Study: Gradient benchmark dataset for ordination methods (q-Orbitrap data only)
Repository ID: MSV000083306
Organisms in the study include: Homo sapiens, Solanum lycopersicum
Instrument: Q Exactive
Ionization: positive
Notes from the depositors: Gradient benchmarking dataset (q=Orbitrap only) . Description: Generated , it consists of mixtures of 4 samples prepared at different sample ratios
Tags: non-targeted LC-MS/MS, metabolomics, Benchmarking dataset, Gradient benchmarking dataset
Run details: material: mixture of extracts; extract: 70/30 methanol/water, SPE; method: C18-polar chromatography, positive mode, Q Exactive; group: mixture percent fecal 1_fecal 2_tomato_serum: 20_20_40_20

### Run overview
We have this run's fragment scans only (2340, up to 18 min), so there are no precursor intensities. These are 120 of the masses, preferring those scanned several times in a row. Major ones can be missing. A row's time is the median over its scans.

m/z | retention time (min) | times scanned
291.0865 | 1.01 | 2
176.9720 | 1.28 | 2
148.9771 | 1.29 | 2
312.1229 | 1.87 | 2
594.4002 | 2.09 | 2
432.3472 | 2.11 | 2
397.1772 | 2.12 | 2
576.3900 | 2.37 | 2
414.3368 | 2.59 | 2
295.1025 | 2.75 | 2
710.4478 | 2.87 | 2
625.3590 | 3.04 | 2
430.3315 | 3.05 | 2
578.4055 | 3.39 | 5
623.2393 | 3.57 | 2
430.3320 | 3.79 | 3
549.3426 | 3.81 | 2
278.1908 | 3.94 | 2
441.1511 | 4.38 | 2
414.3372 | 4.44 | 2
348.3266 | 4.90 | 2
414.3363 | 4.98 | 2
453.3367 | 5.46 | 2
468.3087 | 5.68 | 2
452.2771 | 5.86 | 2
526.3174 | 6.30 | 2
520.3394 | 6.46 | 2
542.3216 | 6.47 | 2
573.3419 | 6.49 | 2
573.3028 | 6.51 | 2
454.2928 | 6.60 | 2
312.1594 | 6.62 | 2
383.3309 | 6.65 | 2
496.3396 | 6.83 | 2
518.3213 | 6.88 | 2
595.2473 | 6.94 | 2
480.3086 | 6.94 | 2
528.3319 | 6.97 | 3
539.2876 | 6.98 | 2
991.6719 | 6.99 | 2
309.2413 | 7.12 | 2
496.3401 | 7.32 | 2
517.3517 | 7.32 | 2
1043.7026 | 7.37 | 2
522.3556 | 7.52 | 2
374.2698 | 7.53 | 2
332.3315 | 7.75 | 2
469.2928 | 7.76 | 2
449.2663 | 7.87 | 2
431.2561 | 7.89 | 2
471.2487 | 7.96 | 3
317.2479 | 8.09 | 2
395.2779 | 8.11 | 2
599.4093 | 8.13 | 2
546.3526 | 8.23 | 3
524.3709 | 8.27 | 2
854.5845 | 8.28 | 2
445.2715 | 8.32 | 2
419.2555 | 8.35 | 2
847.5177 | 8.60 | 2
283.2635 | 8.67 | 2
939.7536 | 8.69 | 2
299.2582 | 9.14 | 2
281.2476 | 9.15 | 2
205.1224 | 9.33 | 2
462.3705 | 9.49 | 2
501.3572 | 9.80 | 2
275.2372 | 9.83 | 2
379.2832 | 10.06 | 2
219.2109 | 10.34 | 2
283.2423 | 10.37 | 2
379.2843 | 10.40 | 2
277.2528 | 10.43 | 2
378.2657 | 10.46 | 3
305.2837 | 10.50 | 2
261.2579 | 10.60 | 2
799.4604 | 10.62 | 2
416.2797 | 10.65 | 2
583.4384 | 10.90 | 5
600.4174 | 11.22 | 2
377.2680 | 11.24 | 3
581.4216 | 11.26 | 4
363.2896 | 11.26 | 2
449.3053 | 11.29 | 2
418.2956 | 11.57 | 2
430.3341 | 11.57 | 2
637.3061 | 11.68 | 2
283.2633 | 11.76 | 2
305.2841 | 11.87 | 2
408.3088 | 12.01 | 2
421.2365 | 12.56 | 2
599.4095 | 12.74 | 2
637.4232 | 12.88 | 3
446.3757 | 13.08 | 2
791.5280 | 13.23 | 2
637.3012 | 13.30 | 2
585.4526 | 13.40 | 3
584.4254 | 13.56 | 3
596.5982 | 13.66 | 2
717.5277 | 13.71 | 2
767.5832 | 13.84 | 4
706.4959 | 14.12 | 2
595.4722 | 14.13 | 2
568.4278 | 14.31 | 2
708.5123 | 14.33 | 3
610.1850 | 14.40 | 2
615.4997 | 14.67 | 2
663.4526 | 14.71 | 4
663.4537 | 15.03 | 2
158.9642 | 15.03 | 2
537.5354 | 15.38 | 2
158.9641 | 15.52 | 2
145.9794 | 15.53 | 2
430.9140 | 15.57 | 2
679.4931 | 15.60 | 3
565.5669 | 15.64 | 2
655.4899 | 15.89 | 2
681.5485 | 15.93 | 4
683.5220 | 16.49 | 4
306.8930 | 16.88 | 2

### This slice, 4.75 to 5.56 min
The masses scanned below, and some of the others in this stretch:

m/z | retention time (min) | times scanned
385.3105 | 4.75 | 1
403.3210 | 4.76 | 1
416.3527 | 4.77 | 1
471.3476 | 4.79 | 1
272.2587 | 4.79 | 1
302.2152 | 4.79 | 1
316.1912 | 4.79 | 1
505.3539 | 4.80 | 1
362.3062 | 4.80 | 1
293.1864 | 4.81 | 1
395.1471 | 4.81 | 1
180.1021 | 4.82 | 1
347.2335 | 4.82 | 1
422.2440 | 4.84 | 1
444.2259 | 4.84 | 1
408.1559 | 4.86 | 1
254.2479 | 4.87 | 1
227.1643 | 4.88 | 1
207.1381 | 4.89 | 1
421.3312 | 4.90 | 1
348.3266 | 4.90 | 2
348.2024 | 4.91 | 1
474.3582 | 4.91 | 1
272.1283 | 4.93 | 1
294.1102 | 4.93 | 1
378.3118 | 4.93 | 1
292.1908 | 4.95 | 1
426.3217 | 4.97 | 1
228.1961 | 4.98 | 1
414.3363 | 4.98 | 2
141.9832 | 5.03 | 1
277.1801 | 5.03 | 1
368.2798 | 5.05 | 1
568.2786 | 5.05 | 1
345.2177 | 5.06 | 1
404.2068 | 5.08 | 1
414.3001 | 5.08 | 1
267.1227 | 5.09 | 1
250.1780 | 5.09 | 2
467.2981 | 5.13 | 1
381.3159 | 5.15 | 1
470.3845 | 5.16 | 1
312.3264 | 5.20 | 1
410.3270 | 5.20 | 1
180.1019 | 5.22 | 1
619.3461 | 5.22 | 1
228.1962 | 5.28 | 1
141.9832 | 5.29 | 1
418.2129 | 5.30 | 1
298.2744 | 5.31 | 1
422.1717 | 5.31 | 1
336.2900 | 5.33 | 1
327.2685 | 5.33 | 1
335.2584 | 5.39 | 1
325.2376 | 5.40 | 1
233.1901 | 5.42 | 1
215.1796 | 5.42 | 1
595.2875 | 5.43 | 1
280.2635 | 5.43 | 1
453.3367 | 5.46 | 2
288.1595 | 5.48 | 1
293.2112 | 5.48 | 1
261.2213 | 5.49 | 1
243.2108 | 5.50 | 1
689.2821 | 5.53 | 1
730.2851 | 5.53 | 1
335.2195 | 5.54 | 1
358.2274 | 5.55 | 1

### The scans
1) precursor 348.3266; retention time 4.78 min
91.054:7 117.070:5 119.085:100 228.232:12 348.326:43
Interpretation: Composition C23H42NO+; not identified further. Likely class: Benzene and substituted derivatives.
Peaks:
348.326 precursor
228.232 C14H30NO+
119.085 C9H11+
117.070 C9H9+
91.054 C7H7+

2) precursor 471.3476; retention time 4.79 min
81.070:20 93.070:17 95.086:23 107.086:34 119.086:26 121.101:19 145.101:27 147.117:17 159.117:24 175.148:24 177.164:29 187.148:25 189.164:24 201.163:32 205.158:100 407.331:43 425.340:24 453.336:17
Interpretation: Composition C30H47O4+; not identified further.
Peaks:
453.336 C30H45O3+ loss of H2O
425.340 C29H45O2+ loss of CH2O2
407.331 C29H43O+ loss of CH2O2 + H2O
205.158 C14H21O+
201.163 C15H21+
189.164 C14H21+
187.148 C14H19+
177.164 C13H21+
175.148 C13H19+
159.117 C12H15+
147.117 C11H15+
145.101 C11H13+
119.086 C9H11+
107.086 C8H11+
95.086 C7H11+
93.070 C7H9+
81.070 C6H9+

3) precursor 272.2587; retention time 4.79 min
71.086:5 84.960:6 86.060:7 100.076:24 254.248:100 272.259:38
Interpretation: Ion C16H34NO2+, likely [M+H]+ of C16H33NO2; structure open.
Peaks:
272.259 precursor
254.248 C16H32NO+ loss of H2O
100.076 C5H10NO+
86.060 C4H8NO+
71.086 C5H11+
Structure candidates for C16H33NO2 [M+H]+, most likely first:
CCCCCCCCCCCCN1CCOC(O)C1 (in silico) 0.11
something else 0.89

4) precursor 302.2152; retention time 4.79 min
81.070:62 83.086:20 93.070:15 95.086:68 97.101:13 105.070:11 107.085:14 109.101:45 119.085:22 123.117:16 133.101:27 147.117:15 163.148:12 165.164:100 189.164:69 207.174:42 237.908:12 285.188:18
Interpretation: Tentative composition C16H32NO2S+.
Peaks:
285.188 C16H29O2S+ loss of NH3
207.174 C14H23O+
189.164 C14H21+
165.164 C12H21+
163.148 C12H19+
147.117 C11H15+
133.101 C10H13+
123.117 C9H15+
119.085 C9H11+
109.101 C8H13+
107.085 C8H11+
105.070 C8H9+
97.101 C7H13+
95.086 C7H11+
93.070 C7H9+
83.086 C6H11+
81.070 C6H9+

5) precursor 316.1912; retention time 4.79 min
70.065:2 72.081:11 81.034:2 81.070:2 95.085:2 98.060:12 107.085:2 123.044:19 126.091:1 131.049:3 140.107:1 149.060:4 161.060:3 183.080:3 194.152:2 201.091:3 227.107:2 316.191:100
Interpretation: Composition C19H26NO3+; not identified further.
Peaks:
316.191 precursor
227.107 C15H15O2+ loss of C4H11NO
201.091 C13H13O2+
183.080 C13H11O+
161.060 C10H9O2+
149.060 C9H9O2+
140.107 C8H14NO+
131.049 C9H7O+
126.091 C7H12NO+
123.044 C7H7O2+
107.085 C8H11+
98.060 C5H8NO+
95.085 C7H11+
81.070 C6H9+
81.034 C5H5O+
72.081 C4H10N+
70.065 C4H8N+
Structure candidates for C19H25NO3 [M+H]+, most likely first:
O=C(C=CC=CCCCCc1ccc(O)c(O)c1)N1CCCC1 (in silico) 0.18
something else 0.82

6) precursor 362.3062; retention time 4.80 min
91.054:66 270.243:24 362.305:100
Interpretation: Composition C23H40NO2+; not identified further.
Peaks:
362.305 precursor
270.243 C16H32NO2+ loss of C7H8
91.054 C7H7+

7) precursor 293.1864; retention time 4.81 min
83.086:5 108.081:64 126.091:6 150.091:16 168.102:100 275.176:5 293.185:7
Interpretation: Composition C16H25N2O3+; not identified further.
Peaks:
293.185 precursor
275.176 C16H23N2O2+ loss of H2O
168.102 C9H14NO2+
150.091 C9H12NO+
126.091 C7H12NO+
108.081 C7H10N+
83.086 C6H11+

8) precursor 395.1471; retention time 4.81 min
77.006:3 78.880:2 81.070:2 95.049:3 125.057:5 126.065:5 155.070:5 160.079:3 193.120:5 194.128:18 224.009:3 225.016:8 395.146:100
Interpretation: Composition C21H24NaO6+; not identified further. Likely class: Coumarins and derivatives.
Peaks:
395.146 precursor
225.016 C11H6NaO4+
193.120 C10H18NaO2+
155.070 C8H11O3+
125.057 C5H10NaO2+
95.049 C6H7O+
81.070 C6H9+

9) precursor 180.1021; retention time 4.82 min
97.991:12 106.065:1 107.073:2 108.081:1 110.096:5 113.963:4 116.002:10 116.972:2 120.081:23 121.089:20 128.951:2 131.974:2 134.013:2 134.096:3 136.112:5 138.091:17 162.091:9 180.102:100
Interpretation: Composition C10H14NO2+; not identified further.
Peaks:
180.102 precursor
162.091 C10H12NO+ loss of H2O
138.091 C8H12NO+ loss of C2H2O
136.112 C9H14N+ loss of CO2
134.096 C9H12N+ loss of CH2O2
120.081 C8H10N+ loss of C2H4O2
110.096 C7H12N+ loss of C3H2O2
108.081 C7H10N+ loss of C3H4O2
106.065 C7H8N+ loss of C3H6O2

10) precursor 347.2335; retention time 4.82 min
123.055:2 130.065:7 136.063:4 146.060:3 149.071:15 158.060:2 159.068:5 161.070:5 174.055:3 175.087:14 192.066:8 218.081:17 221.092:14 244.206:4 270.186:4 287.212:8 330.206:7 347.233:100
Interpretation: Ion C20H31N2O3+, likely [M+H]+ of C20H30N2O3; structure open.
Peaks:
347.233 precursor
330.206 C20H28NO3+ loss of NH3
287.212 C18H27N2O+ loss of C2H4O2
270.186 C18H24NO+ loss of C2H7NO2
244.206 C17H26N+
221.092 C11H13N2O3+
218.081 C12H12NO3+
192.066 C10H10NO3+
175.087 C10H11N2O+
174.055 C10H8NO2+
161.070 C9H9N2O+
159.068 C10H9NO+•
158.060 C10H8NO+
149.071 C8H9N2O+
146.060 C9H8NO+
136.063 C7H8N2O+•
130.065 C9H8N+
123.055 C6H7N2O+

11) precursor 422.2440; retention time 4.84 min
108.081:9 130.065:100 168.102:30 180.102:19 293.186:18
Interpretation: Ion C25H32N3O3+, likely [M+H]+ of C25H31N3O3; structure open.
Peaks:
293.186 C16H25N2O3+
180.102 C10H14NO2+
168.102 C9H14NO2+
130.065 C9H8N+
108.081 C7H10N+

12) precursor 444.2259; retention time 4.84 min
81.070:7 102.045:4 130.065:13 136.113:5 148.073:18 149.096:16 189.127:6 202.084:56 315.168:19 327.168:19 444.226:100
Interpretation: Comes out with scan 11, and the two masses fit one molecule, C25H31N3O3, as [M+H]+ there and [M+Na]+ here. That would make the ion C25H31N3NaO3+.
Peaks:
444.226 precursor
327.168 C17H24N2NaO3+
315.168 C16H24N2NaO3+
202.084 C10H13NNaO2+
189.127 C13H17O+
149.096 C10H13O+
148.073 C7H11NNaO+
136.113 C9H14N+
130.065 C9H8N+
81.070 C6H9+

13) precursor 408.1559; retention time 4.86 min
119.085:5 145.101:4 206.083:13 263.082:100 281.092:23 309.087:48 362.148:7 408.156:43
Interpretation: Ion C22H22N3O5+, likely [M+H]+ of C22H21N3O5; structure open.
Peaks:
408.156 precursor
309.087 C17H13N2O4+ loss of C5H9NO
281.092 C16H13N2O3+
263.082 C16H11N2O2+
206.083 C14H10N2+•
145.101 C11H13+
119.085 C9H11+
Structure candidates for C22H21N3O5 [M+H]+, most likely first:
CC(C)C(NC(=O)c1cc2c([nH]c3ccccc32)c(-c2ccc(CO)o2)n1)C(=O)O (in silico) 0.23
something else 0.77

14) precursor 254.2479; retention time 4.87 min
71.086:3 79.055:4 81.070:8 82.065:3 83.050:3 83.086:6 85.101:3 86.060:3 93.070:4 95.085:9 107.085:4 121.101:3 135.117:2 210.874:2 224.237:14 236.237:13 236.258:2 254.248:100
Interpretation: Composition C16H32NO+; not identified further.
Peaks:
254.248 precursor
236.237 C16H30N+ loss of H2O
224.237 C15H30N+ loss of CH2O
107.085 C8H11+
95.085 C7H11+
93.070 C7H9+
86.060 C4H8NO+
85.101 C6H13+
83.086 C6H11+
83.050 C5H7O+
82.065 C5H8N+
81.070 C6H9+
79.055 C6H7+
71.086 C5H11+

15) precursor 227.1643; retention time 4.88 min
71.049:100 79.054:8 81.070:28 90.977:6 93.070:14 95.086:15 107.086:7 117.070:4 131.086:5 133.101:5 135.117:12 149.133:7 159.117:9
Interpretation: Composition C13H23O3+; not identified further.
Peaks:
159.117 C12H15+
149.133 C11H17+ loss of C2H6O3
133.101 C10H13+
131.086 C10H11+
117.070 C9H9+
107.086 C8H11+
95.086 C7H11+
93.070 C7H9+
81.070 C6H9+
79.054 C6H7+
71.049 C4H7O+

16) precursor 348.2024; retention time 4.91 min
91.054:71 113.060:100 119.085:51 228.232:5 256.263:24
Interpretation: Ion C16H30NO7+, likely [M+NH4]+ of C16H26O7; structure open.
Peaks:
119.085 C9H11+
113.060 C6H9O2+
91.054 C7H7+
Structure candidates for C16H26O7 [M+NH4]+, most likely first:
Tetraethylene glycol dimethacrylate, C=C(C)C(=O)OCCOCCOCCOCCOC(=O)C(=C)C 0.31
something else 0.69

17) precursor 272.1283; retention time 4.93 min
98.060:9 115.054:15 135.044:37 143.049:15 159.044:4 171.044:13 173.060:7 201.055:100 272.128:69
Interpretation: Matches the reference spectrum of Piperyline. Formula C16H17NO3, ion [M+H]+, structure C1Oc2ccc(C=CC=CC(=O)N3CCCC3)cc2O1.
Peaks:
272.128 precursor
201.055 C12H9O3+ from *C(=O)C=CC=Cc1ccc2c(c1)OCO2
173.060 C11H9O2+ from *C=CC=Cc1ccc2c(c1)OCO2
171.044 C11H7O2+
159.044 C10H7O2+
143.049 C10H7O+
135.044 C8H7O2+
115.054 C9H7+
98.060 C5H8NO+ from *C(=O)N1CCCC1

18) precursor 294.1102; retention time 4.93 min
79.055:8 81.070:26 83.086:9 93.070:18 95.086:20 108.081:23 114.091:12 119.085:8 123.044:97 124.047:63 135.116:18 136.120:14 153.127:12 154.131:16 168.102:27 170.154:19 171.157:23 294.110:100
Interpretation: Appears at about the same time as scan 17, and together they fit one molecule, C16H17NO3, as [M+H]+ there and [M+Na]+ here. Likely Piperyline, O=C(C=CC=Cc1ccc2c(c1)OCO2)N1CCCC1 (C16H17NO3, [M+Na]+). Likely class: Benzodioxoles. Another ion of the same compound would help confirm this.
Peaks:
294.110 precursor
168.102 C9H14NO2+
123.044 C7H7O2+ from *c1ccc2c(c1)OCO2
119.085 C9H11+
114.091 C6H12NO+
108.081 C7H10N+
95.086 C7H11+
93.070 C7H9+
83.086 C6H11+
81.070 C6H9+
79.055 C6H7+

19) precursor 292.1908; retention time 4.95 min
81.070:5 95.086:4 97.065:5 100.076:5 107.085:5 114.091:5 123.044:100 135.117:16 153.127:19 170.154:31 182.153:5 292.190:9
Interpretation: [M+H]+ of C17H25NO3; a weak lead is N-[(3,4-dihydroxyphenyl)methyl]-8-methylnon-6-enamide, CC(C)C=CCCCCC(=O)NCc1ccc(O)c(O)c1 or something close to it.
Peaks:
292.190 precursor
182.153 C11H20NO+
170.154 C10H20NO+
153.127 C10H17O+
123.044 C7H7O2+
114.091 C6H12NO+
107.085 C8H11+
100.076 C5H10NO+
97.065 C6H9O+
95.086 C7H11+
81.070 C6H9+
Structure candidates for C17H25NO3 [M+H]+, most likely first:
N-[(3,4-dihydroxyphenyl)methyl]-8-methylnon-6-enamide, CC(C)C=CCCCCC(=O)NCc1ccc(O)c(O)c1 0.37
something else 0.63

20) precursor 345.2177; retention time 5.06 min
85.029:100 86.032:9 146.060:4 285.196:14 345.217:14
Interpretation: Ion C20H29N2O3+, likely [M+H]+ of C20H28N2O3; structure open. This scan alone may not settle the call.
Peaks:
345.217 precursor
285.196 C18H25N2O+ loss of C2H4O2
146.060 C9H8NO+
85.029 C4H5O2+

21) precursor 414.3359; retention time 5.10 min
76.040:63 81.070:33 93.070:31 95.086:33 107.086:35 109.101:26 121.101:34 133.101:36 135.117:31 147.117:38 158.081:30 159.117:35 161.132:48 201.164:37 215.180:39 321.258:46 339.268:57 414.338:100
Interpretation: Tentative composition C27H44NO2+.
Peaks:
414.338 precursor
339.268 C24H35O+ loss of C3H9NO
321.258 C24H33+
215.180 C16H23+
201.164 C15H21+
161.132 C12H17+
159.117 C12H15+
147.117 C11H15+
133.101 C10H13+
109.101 C8H13+
107.086 C8H11+
95.086 C7H11+
93.070 C7H9+
81.070 C6H9+
76.040 C2H6NO2+

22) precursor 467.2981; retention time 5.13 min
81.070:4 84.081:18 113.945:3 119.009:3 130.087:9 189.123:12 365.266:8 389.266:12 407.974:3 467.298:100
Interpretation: Fragments with one fitting formula: 130.087 C6H12NO2+, 84.081 C5H10N+, 81.070 C6H9+. Often a marker: 84.081 (lysine or pipecolate immonium); isomers are possible.

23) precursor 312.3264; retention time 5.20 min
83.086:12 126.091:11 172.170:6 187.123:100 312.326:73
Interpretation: Ion C20H42NO+, likely [M]+ of C20H42NO; structure open. Some main peaks are unassigned, so the spectrum may be mixed.

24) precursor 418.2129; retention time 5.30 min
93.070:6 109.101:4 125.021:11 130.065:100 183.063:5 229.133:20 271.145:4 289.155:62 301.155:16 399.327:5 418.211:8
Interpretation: Ion C25H28N3O3+, likely [M+H]+ of C25H27N3O3; structure open.
Peaks:
418.211 precursor
301.155 C17H21N2O3+
289.155 C16H21N2O3+
271.145 C16H19N2O2+
229.133 C14H17N2O+
130.065 C9H8N+
125.021 C4H3N3O2+•
109.101 C8H13+
93.070 C7H9+

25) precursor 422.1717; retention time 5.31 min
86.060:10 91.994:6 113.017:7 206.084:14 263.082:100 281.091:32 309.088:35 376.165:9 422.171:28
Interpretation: Ion C23H24N3O5+, likely [M+H]+ of C23H23N3O5; structure open.
Peaks:
422.171 precursor
376.165 C22H22N3O3+ loss of CH2O2
309.088 C17H13N2O4+
263.082 C16H11N2O2+
206.084 C14H10N2+•
86.060 C4H8NO+
Structure candidates for C23H23N3O5 [M+H]+, most likely first:
CC(C)CC(NC(=O)c1cc2c([nH]c3ccccc32)c(-c2ccc(CO)o2)n1)C(=O)O (in silico) 0.11
CCC(C)C(NC(=O)c1cc2c([nH]c3ccccc32)c(-c2ccc(CO)o2)n1)C(=O)O (in silico) 0.08
something else 0.81

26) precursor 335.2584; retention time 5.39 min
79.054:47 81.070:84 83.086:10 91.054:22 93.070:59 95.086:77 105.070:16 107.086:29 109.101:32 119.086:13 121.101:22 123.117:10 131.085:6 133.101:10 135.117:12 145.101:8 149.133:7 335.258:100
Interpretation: Composition C21H35O3+; not identified further.
Peaks:
335.258 precursor
149.133 C11H17+
145.101 C11H13+
133.101 C10H13+
131.085 C10H11+
123.117 C9H15+
119.086 C9H11+
109.101 C8H13+
107.086 C8H11+
105.070 C8H9+
95.086 C7H11+
93.070 C7H9+
91.054 C7H7+
83.086 C6H11+
81.070 C6H9+
79.054 C6H7+

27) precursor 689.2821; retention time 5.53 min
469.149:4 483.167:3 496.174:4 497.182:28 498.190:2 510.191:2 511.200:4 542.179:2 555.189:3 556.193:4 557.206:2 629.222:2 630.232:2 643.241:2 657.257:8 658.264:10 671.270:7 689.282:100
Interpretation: Precursor loses H2O to 671.270, CH4O to 657.257. Formula candidates: C36H41N4O10+ 0.30.

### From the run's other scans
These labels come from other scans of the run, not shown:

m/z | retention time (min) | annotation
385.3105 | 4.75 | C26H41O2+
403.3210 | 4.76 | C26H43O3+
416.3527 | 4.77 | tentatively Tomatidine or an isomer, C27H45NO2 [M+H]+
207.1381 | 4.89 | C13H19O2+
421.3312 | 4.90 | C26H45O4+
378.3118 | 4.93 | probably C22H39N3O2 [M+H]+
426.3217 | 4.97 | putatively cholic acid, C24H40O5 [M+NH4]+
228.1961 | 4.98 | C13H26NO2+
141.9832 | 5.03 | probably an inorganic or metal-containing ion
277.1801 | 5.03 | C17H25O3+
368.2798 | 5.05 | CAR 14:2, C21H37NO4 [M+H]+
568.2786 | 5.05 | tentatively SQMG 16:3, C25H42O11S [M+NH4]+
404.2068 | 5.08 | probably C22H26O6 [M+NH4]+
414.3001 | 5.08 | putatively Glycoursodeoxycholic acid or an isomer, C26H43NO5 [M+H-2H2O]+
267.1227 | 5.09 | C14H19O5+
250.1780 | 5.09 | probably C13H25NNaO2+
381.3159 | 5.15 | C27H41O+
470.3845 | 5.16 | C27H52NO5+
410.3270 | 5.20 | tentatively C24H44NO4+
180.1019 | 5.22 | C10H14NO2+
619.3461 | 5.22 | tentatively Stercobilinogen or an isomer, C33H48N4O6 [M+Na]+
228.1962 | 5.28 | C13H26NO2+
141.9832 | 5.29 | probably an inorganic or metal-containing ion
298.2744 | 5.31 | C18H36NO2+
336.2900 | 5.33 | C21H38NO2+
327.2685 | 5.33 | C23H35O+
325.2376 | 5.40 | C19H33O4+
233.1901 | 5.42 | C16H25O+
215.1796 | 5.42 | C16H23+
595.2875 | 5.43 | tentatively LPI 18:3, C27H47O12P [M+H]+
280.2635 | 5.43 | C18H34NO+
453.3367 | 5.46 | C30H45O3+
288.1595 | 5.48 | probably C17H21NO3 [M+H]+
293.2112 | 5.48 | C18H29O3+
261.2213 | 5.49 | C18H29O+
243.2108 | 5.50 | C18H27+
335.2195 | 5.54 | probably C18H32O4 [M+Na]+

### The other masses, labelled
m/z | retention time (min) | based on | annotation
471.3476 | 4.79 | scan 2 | C30H47O4+
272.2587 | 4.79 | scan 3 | probably C16H33NO2 [M+H]+
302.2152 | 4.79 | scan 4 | tentatively C16H32NO2S+
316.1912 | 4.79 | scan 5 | C19H26NO3+
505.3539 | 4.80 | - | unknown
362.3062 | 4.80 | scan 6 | C23H40NO2+
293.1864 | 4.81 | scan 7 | C16H25N2O3+
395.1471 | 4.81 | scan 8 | C21H24NaO6+
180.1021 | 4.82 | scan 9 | C10H14NO2+
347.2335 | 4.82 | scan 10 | probably C20H30N2O3 [M+H]+
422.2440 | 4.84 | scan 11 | probably C25H31N3O3 [M+H]+
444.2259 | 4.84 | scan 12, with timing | probably [M+Na]+ of the molecule that gives 422.2440 (C25H31N3O3)
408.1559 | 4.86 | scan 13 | probably C22H21N3O5 [M+H]+
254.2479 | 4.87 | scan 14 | C16H32NO+
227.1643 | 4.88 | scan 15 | C13H23O3+
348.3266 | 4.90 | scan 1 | C23H42NO+
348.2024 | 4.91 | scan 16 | probably C16H26O7 [M+NH4]+
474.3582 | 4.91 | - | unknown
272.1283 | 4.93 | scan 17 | putatively Piperyline, C16H17NO3 [M+H]+
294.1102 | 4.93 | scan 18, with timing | probably [M+Na]+ of the molecule that gives 272.1283 (putatively Piperyline)
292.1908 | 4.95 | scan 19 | tentatively N-[(3,4-dihydroxyphenyl)methyl]-8-methylnon-6-enamide or an isomer, C17H25NO3 [M+H]+
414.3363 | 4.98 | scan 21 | tentatively C27H44NO2+
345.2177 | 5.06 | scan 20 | probably C20H28N2O3 [M+H]+
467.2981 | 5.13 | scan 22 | unknown
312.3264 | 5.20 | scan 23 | probably C20H42NO [M]+ (the spectrum may be mixed)
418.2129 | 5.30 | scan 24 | probably C25H27N3O3 [M+H]+
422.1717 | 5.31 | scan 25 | probably C23H23N3O5 [M+H]+
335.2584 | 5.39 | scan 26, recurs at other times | C21H35O3+ (perhaps background, or a peak's tail)
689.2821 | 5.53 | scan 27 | unknown
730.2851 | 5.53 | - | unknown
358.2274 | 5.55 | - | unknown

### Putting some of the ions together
- At 4.84 min, 2 masses probably come from one molecule, C25H31N3O3: 422.2440 [M+H]+ and 444.2259 [M+Na]+.
- At 4.93 min, 2 masses probably come from one molecule, putatively Piperyline (C16H17NO3): 272.1283 [M+H]+ and 294.1102 [M+Na]+.